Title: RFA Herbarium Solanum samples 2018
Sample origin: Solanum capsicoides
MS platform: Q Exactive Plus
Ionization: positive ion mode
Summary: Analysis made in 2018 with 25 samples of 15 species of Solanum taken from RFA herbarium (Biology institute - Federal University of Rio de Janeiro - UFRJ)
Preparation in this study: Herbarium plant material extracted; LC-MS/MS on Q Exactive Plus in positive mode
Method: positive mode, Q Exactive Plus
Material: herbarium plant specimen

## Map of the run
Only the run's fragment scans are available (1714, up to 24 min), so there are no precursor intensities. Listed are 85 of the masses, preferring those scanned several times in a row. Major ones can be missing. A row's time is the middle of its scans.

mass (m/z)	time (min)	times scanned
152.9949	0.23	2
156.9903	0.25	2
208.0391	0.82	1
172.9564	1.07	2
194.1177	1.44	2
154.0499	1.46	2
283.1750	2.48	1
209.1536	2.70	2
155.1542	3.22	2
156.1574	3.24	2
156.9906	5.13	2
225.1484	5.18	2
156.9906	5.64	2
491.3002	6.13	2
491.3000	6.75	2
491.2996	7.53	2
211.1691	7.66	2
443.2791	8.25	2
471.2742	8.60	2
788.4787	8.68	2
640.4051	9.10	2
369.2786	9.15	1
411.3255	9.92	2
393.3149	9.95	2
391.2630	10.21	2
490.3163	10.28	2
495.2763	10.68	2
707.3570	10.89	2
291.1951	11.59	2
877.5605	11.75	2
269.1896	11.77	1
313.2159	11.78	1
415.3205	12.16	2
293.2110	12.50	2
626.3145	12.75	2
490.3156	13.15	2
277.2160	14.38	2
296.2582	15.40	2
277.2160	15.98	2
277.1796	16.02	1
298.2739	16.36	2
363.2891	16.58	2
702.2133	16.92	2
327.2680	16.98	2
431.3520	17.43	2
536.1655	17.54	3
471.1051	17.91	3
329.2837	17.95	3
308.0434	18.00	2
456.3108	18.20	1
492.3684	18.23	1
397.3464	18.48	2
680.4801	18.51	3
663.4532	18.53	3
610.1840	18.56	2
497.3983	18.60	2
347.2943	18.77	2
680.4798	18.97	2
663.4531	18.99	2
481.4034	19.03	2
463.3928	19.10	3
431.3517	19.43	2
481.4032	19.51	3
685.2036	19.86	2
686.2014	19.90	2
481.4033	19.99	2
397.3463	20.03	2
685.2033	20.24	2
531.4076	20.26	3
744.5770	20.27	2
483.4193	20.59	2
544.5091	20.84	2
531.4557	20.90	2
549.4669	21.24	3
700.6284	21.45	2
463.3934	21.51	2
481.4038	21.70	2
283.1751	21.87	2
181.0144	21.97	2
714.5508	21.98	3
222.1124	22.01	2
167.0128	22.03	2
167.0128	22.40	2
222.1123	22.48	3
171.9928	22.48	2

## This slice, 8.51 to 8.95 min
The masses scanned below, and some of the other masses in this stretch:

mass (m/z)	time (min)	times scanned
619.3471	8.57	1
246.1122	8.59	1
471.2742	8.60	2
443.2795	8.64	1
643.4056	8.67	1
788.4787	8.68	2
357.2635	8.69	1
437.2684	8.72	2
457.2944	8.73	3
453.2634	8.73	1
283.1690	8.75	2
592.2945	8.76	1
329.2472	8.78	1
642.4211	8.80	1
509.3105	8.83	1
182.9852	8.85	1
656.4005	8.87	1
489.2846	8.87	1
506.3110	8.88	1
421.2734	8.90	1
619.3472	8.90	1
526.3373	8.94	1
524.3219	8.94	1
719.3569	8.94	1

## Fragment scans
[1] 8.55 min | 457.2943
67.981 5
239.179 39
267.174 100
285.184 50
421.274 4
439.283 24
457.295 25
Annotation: Ion formula C28H41O5+; adduct and structure open. Estimated probability 1.00.
Peak formulas, by exact mass:
  m/z 457.295 precursor
  m/z 439.283 C28H39O4+
  m/z 285.184 C19H25O2+
  m/z 267.174 C19H23O+
  m/z 239.179 C18H23+

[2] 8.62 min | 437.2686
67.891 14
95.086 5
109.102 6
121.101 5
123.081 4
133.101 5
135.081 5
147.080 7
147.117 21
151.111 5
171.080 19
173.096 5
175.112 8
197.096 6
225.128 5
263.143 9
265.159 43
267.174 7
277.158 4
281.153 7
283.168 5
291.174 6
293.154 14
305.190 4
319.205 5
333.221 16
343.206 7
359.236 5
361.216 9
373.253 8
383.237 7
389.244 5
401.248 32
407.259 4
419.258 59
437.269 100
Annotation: Tentative composition C28H37O4+. Estimated probability 0.88.
Peak formulas, by exact mass:
  m/z 437.269 precursor
  m/z 419.258 C28H35O3+
  m/z 407.259 C27H35O3+
  m/z 401.248 C28H33O2+
  m/z 383.237 C28H31O+
  m/z 373.253 C27H33O+
  m/z 361.216 C25H29O2+
  m/z 359.236 C26H31O+
  m/z 343.206 C25H27O+
  m/z 333.221 C24H29O+
  m/z 319.205 C23H27O+
  m/z 305.190 C22H25O+
  m/z 293.154 C20H21O2+
  m/z 291.174 C21H23O+
  m/z 281.153 C19H21O2+
  m/z 277.158 C20H21O+
  m/z 267.174 C19H23O+
  m/z 265.159 C19H21O+
  m/z 263.143 C19H19O+
  m/z 225.128 C16H17O+
  m/z 197.096 C14H13O+
  m/z 175.112 C12H15O+
  m/z 173.096 C12H13O+
  m/z 171.080 C12H11O+
  m/z 151.111 C10H15O+
  m/z 147.117 C11H15+
  m/z 147.080 C10H11O+
  m/z 135.081 C9H11O+
  m/z 133.101 C10H13+
  m/z 123.081 C8H11O+
  m/z 109.102 C8H13+
  m/z 95.086 C7H11+

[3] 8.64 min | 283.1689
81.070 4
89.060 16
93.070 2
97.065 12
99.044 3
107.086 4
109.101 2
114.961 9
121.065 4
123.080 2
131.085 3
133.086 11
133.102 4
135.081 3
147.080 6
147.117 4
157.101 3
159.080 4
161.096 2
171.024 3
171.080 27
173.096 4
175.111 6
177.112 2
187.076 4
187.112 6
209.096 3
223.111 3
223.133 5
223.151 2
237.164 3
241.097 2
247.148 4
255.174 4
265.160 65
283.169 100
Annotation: Tentatively Androsta-1, 4, 6-triene-3, 17-dione, CC12C=CC(=O)C=C1C=CC1C2CCC2(C)C(=O)CCC12 or a related isomer (C19H22O2, [M+H]+). Estimated probability 0.67.
Peak formulas, by exact mass:
  m/z 283.169 precursor
  m/z 265.160 C19H21O+
  m/z 255.174 C18H23O+
  m/z 247.148 C19H19+
  m/z 237.164 C18H21+
  m/z 223.111 C16H15O+
  m/z 209.096 C15H13O+
  m/z 187.112 C13H15O+
  m/z 187.076 C12H11O2+
  m/z 175.111 C12H15O+
  m/z 173.096 C12H13O+
  m/z 171.080 C12H11O+
  m/z 159.080 C11H11O+
  m/z 157.101 C12H13+
  m/z 147.117 C11H15+
  m/z 147.080 C10H11O+
  m/z 135.081 C9H11O+
  m/z 133.102 C10H13+
  m/z 121.065 C8H9O+
  m/z 107.086 C8H11+
  m/z 97.065 C6H9O+
  m/z 81.070 C6H9+
Candidates for C19H22O2 [M+H]+, with the chance of each:
  0.14 Androsta-1, 4, 6-triene-3, 17-dione, CC12C=CC(=O)C=C1C=CC1C2CCC2(C)C(=O)CCC12
  0.04 3-Hydroxy-1-methylestra-1,3,5(10),6-tetraen-17-one, Cc1cc(O)cc2c1C1CCC3(C)C(=O)CCC3C1C=C2
  0.82 other

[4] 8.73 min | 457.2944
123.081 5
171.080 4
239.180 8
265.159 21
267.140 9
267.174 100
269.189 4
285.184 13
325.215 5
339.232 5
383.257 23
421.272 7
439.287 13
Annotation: Ion formula C28H41O5+; adduct and structure open. Estimated probability 1.00. Likely class: Steroids and steroid derivatives.
Peak formulas, by exact mass:
  m/z 383.257 C25H35O3+
  m/z 339.232 C23H31O2+
  m/z 325.215 C22H29O2+
  m/z 285.184 C19H25O2+
  m/z 267.174 C19H23O+
  m/z 265.159 C19H21O+
  m/z 239.180 C18H23+
  m/z 123.081 C8H11O+

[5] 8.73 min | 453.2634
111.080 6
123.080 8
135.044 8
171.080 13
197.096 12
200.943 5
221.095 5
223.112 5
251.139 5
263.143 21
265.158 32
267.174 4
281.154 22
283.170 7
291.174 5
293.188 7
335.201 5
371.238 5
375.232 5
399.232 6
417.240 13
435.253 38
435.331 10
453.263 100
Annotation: Ion formula C28H37O5+; adduct and structure open. Estimated probability 0.99. Likely class: Steroids and steroid derivatives.
Peak formulas, by exact mass:
  m/z 453.263 precursor
  m/z 435.253 C28H35O4+
  m/z 399.232 C28H31O2+
  m/z 375.232 C26H31O2+
  m/z 371.238 C27H31O+
  m/z 335.201 C23H27O2+
  m/z 291.174 C21H23O+
  m/z 281.154 C19H21O2+
  m/z 267.174 C19H23O+
  m/z 265.158 C19H21O+
  m/z 263.143 C19H19O+
  m/z 223.112 C16H15O+
  m/z 197.096 C14H13O+
  m/z 171.080 C12H11O+
  m/z 135.044 C8H7O2+
  m/z 123.080 C8H11O+
  m/z 111.080 C7H11O+

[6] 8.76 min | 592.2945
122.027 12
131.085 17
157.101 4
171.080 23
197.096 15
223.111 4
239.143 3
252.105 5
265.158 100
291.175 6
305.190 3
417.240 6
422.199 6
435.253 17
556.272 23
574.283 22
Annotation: Low-mass fragments fit 131.085 C10H11+. Candidate ion formulas, none certain: C31H46NO8S+, score 0.24. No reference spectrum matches.

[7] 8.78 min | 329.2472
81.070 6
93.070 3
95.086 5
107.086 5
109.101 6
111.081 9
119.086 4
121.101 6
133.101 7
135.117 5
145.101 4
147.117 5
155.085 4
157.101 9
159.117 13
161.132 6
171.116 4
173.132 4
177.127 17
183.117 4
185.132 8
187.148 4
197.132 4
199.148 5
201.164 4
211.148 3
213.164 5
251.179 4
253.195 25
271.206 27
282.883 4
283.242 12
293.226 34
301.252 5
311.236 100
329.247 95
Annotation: Ion formula C22H33O2+; adduct and structure open. Estimated probability 1.00.
Peak formulas, by exact mass:
  m/z 329.247 precursor
  m/z 311.236 C22H31O+
  m/z 301.252 C21H33O+
  m/z 293.226 C22H29+
  m/z 283.242 C21H31+
  m/z 271.206 C19H27O+
  m/z 253.195 C19H25+
  m/z 251.179 C19H23+
  m/z 213.164 C16H21+
  m/z 201.164 C15H21+
  m/z 199.148 C15H19+
  m/z 197.132 C15H17+
  m/z 187.148 C14H19+
  m/z 185.132 C14H17+
  m/z 183.117 C14H15+
  m/z 177.127 C12H17O+
  m/z 173.132 C13H17+
  m/z 171.116 C13H15+
  m/z 161.132 C12H17+
  m/z 159.117 C12H15+
  m/z 157.101 C12H13+
  m/z 147.117 C11H15+
  m/z 135.117 C10H15+
  m/z 133.101 C10H13+
  m/z 111.081 C7H11O+
  m/z 109.101 C8H13+
  m/z 107.086 C8H11+
  m/z 95.086 C7H11+
  m/z 81.070 C6H9+

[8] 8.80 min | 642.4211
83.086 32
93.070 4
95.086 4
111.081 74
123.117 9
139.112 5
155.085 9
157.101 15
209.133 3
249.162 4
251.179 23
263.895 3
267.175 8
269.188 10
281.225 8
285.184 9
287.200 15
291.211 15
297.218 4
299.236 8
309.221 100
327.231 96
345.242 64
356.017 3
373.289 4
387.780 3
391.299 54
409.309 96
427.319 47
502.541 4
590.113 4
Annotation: Low-mass fragments fit 157.101 C12H13+, 155.085 C12H11+, 139.112 C9H15O+, 123.117 C9H15+, 111.081 C7H11O+, 83.086 C6H11+. No confident formula. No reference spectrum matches.

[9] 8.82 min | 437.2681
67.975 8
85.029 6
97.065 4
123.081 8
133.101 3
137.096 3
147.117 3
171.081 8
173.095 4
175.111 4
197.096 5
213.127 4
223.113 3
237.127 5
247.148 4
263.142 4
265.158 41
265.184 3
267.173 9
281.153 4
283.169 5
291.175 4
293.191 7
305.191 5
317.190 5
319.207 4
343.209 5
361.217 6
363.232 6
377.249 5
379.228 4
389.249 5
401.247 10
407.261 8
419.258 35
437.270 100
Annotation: Ion formula C28H37O4+; adduct and structure open. Estimated probability 1.00.
Peak formulas, by exact mass:
  m/z 437.270 precursor
  m/z 419.258 C28H35O3+
  m/z 401.247 C28H33O2+
  m/z 379.228 C25H31O3+
  m/z 363.232 C25H31O2+
  m/z 361.217 C25H29O2+
  m/z 319.207 C23H27O+
  m/z 317.190 C23H25O+
  m/z 305.191 C22H25O+
  m/z 291.175 C21H23O+
  m/z 283.169 C19H23O2+
  m/z 281.153 C19H21O2+
  m/z 265.158 C19H21O+
  m/z 247.148 C19H19+
  m/z 237.127 C17H17O+
  m/z 213.127 C15H17O+
  m/z 197.096 C14H13O+
  m/z 175.111 C12H15O+
  m/z 173.095 C12H13O+
  m/z 171.081 C12H11O+
  m/z 147.117 C11H15+
  m/z 137.096 C9H13O+
  m/z 133.101 C10H13+
  m/z 123.081 C8H11O+
  m/z 97.065 C6H9O+
  m/z 85.029 C4H5O2+

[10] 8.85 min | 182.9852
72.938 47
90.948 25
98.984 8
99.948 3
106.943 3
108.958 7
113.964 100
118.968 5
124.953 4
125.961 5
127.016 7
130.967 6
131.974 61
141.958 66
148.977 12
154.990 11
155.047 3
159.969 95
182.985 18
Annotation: Reads as inorganic or metal-containing ion. Estimated probability 0.80.

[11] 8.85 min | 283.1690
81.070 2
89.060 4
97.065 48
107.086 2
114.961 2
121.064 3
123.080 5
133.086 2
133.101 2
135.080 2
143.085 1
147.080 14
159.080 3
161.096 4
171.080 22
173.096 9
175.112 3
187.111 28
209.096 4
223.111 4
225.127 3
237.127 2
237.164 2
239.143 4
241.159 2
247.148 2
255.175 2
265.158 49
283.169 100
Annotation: Tentative: Androsta-1, 4, 6-triene-3, 17-dione (C19H22O2, [M+H]+), CC12C=CC(=O)C=C1C=CC1C2CCC2(C)C(=O)CCC12, or a close isomer.
Peak formulas, by exact mass:
  m/z 283.169 precursor
  m/z 265.158 C19H21O+
  m/z 241.159 C17H21O+
  m/z 239.143 C17H19O+
  m/z 223.111 C16H15O+
  m/z 209.096 C15H13O+
  m/z 187.111 C13H15O+
  m/z 173.096 C12H13O+
  m/z 171.080 C12H11O+
  m/z 159.080 C11H11O+
  m/z 147.080 C10H11O+
  m/z 123.080 C8H11O+
  m/z 121.064 C8H9O+
  m/z 107.086 C8H11+
  m/z 97.065 C6H9O+

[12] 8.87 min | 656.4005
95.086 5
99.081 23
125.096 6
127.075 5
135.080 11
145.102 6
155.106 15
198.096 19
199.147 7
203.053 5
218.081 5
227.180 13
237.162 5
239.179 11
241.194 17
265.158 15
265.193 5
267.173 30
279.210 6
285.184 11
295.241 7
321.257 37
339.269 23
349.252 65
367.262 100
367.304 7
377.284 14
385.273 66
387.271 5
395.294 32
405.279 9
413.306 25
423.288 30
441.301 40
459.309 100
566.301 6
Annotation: Tentative composition C34H58NO11+. Estimated probability 0.83.
Peak formulas, by exact mass:
  m/z 459.309 C28H43O5+
  m/z 413.306 C27H41O3+
  m/z 385.273 C25H37O3+
  m/z 349.252 C25H33O+
  m/z 339.269 C24H35O+
  m/z 321.257 C24H33+
  m/z 279.210 C21H27+
  m/z 265.158 C19H21O+
  m/z 241.194 C18H25+
  m/z 239.179 C18H23+
  m/z 227.180 C17H23+
  m/z 218.081 C12H12NO3+
  m/z 198.096 C6H16NO6+
  m/z 155.106 C9H15O2+
  m/z 145.102 C11H13+
  m/z 135.080 C9H11O+
  m/z 127.075 C7H11O2+
  m/z 125.096 C8H13O+
  m/z 99.081 C6H11O+
  m/z 95.086 C7H11+

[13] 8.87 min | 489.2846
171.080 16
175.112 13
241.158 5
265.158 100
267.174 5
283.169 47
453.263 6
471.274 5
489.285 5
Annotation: Tentative composition C28H41O7+. Estimated probability 0.90.
Peak formulas, by exact mass:
  m/z 489.285 precursor
  m/z 471.274 C28H39O6+
  m/z 453.263 C28H37O5+
  m/z 283.169 C19H23O2+
  m/z 267.174 C19H23O+
  m/z 265.158 C19H21O+
  m/z 241.158 C17H21O+
  m/z 175.112 C12H15O+
  m/z 171.080 C12H11O+

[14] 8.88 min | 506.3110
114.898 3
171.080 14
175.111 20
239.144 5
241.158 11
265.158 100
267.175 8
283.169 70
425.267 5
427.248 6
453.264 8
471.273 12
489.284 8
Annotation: Ion formula C28H44NO7+; adduct and structure open. Estimated probability 1.00. Likely class: Steroids and steroid derivatives.
Peak formulas, by exact mass:
  m/z 489.284 C28H41O7+
  m/z 471.273 C28H39O6+
  m/z 453.264 C28H37O5+
  m/z 427.248 C26H35O5+
  m/z 283.169 C19H23O2+
  m/z 267.175 C19H23O+
  m/z 265.158 C19H21O+
  m/z 175.111 C12H15O+
  m/z 171.080 C12H11O+

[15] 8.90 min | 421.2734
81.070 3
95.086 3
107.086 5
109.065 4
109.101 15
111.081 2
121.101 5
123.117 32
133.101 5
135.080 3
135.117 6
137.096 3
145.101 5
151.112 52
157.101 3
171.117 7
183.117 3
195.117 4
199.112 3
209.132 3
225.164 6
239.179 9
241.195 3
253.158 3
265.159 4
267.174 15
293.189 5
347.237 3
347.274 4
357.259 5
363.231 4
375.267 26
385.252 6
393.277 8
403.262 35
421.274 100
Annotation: Ion formula C28H37O3+; adduct and structure open. Estimated probability 0.99.
Peak formulas, by exact mass:
  m/z 421.274 precursor
  m/z 403.262 C28H35O2+
  m/z 385.252 C28H33O+
  m/z 375.267 C27H35O+
  m/z 363.231 C25H31O2+
  m/z 357.259 C27H33+
  m/z 347.274 C26H35+
  m/z 347.237 C25H31O+
  m/z 293.189 C21H25O+
  m/z 267.174 C19H23O+
  m/z 265.159 C19H21O+
  m/z 253.158 C18H21O+
  m/z 241.195 C18H25+
  m/z 239.179 C18H23+
  m/z 225.164 C17H21+
  m/z 209.132 C16H17+
  m/z 199.112 C14H15O+
  m/z 195.117 C15H15+
  m/z 183.117 C14H15+
  m/z 171.117 C13H15+
  m/z 157.101 C12H13+
  m/z 151.112 C10H15O+
  m/z 145.101 C11H13+
  m/z 137.096 C9H13O+
  m/z 135.117 C10H15+
  m/z 135.080 C9H11O+
  m/z 133.101 C10H13+
  m/z 123.117 C9H15+
  m/z 111.081 C7H11O+
  m/z 109.101 C8H13+
  m/z 109.065 C7H9O+
  m/z 107.086 C8H11+
  m/z 95.086 C7H11+
  m/z 81.070 C6H9+

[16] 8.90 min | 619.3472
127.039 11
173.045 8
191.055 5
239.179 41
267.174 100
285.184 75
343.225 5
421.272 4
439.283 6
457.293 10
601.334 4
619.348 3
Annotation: Ion formula C34H51O10+; adduct and structure open. Estimated probability 1.00. Likely class: Steroids and steroid derivatives.
Peak formulas, by exact mass:
  m/z 619.348 precursor
  m/z 457.293 C28H41O5+
  m/z 285.184 C19H25O2+
  m/z 267.174 C19H23O+
  m/z 239.179 C18H23+
  m/z 191.055 C7H11O6+
  m/z 173.045 C7H9O5+
  m/z 127.039 C6H7O3+

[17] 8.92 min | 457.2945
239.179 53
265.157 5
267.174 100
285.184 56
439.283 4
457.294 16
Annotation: Ion formula C28H41O5+; adduct and structure open. Estimated probability 1.00. Likely class: Steroids and steroid derivatives.
Peak formulas, by exact mass:
  m/z 457.294 precursor
  m/z 285.184 C19H25O2+
  m/z 267.174 C19H23O+
  m/z 239.179 C18H23+

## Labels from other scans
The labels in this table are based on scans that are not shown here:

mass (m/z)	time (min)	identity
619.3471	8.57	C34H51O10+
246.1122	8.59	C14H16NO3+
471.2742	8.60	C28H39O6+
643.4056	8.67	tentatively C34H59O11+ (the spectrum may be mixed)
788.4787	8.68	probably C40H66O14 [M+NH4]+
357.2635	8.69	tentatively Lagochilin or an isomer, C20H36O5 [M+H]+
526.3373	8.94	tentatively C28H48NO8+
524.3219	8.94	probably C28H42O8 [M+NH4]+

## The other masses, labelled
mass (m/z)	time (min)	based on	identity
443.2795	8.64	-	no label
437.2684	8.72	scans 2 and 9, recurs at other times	tentatively C28H37O4+ (perhaps background, or a peak's tail)
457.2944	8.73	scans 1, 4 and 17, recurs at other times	C28H41O5+ (perhaps background, or a peak's tail)
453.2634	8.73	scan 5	C28H37O5+
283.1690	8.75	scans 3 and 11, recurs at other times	tentatively Androsta-1, 4, 6-triene-3, 17-dione or an isomer, C19H22O2 [M+H]+ (perhaps background, or a peak's tail)
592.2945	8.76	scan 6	no label
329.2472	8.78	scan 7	C22H33O2+
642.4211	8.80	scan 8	no label
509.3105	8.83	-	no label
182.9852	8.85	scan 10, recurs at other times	probably an inorganic or metal-containing ion (perhaps background, or a peak's tail)
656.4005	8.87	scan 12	tentatively C34H58NO11+
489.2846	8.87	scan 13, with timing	probably [M+H-H2O]+ of the molecule that gives 524.3219 (C28H42O8)
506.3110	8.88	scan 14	C28H44NO7+
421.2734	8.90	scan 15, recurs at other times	C28H37O3+ (perhaps background, or a peak's tail)
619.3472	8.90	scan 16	C34H51O10+
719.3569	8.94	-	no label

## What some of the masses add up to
- At 8.94 min, 2 masses probably come from one molecule, C28H42O8: 524.3219 [M+NH4]+ and 489.2846 [M+H-H2O]+.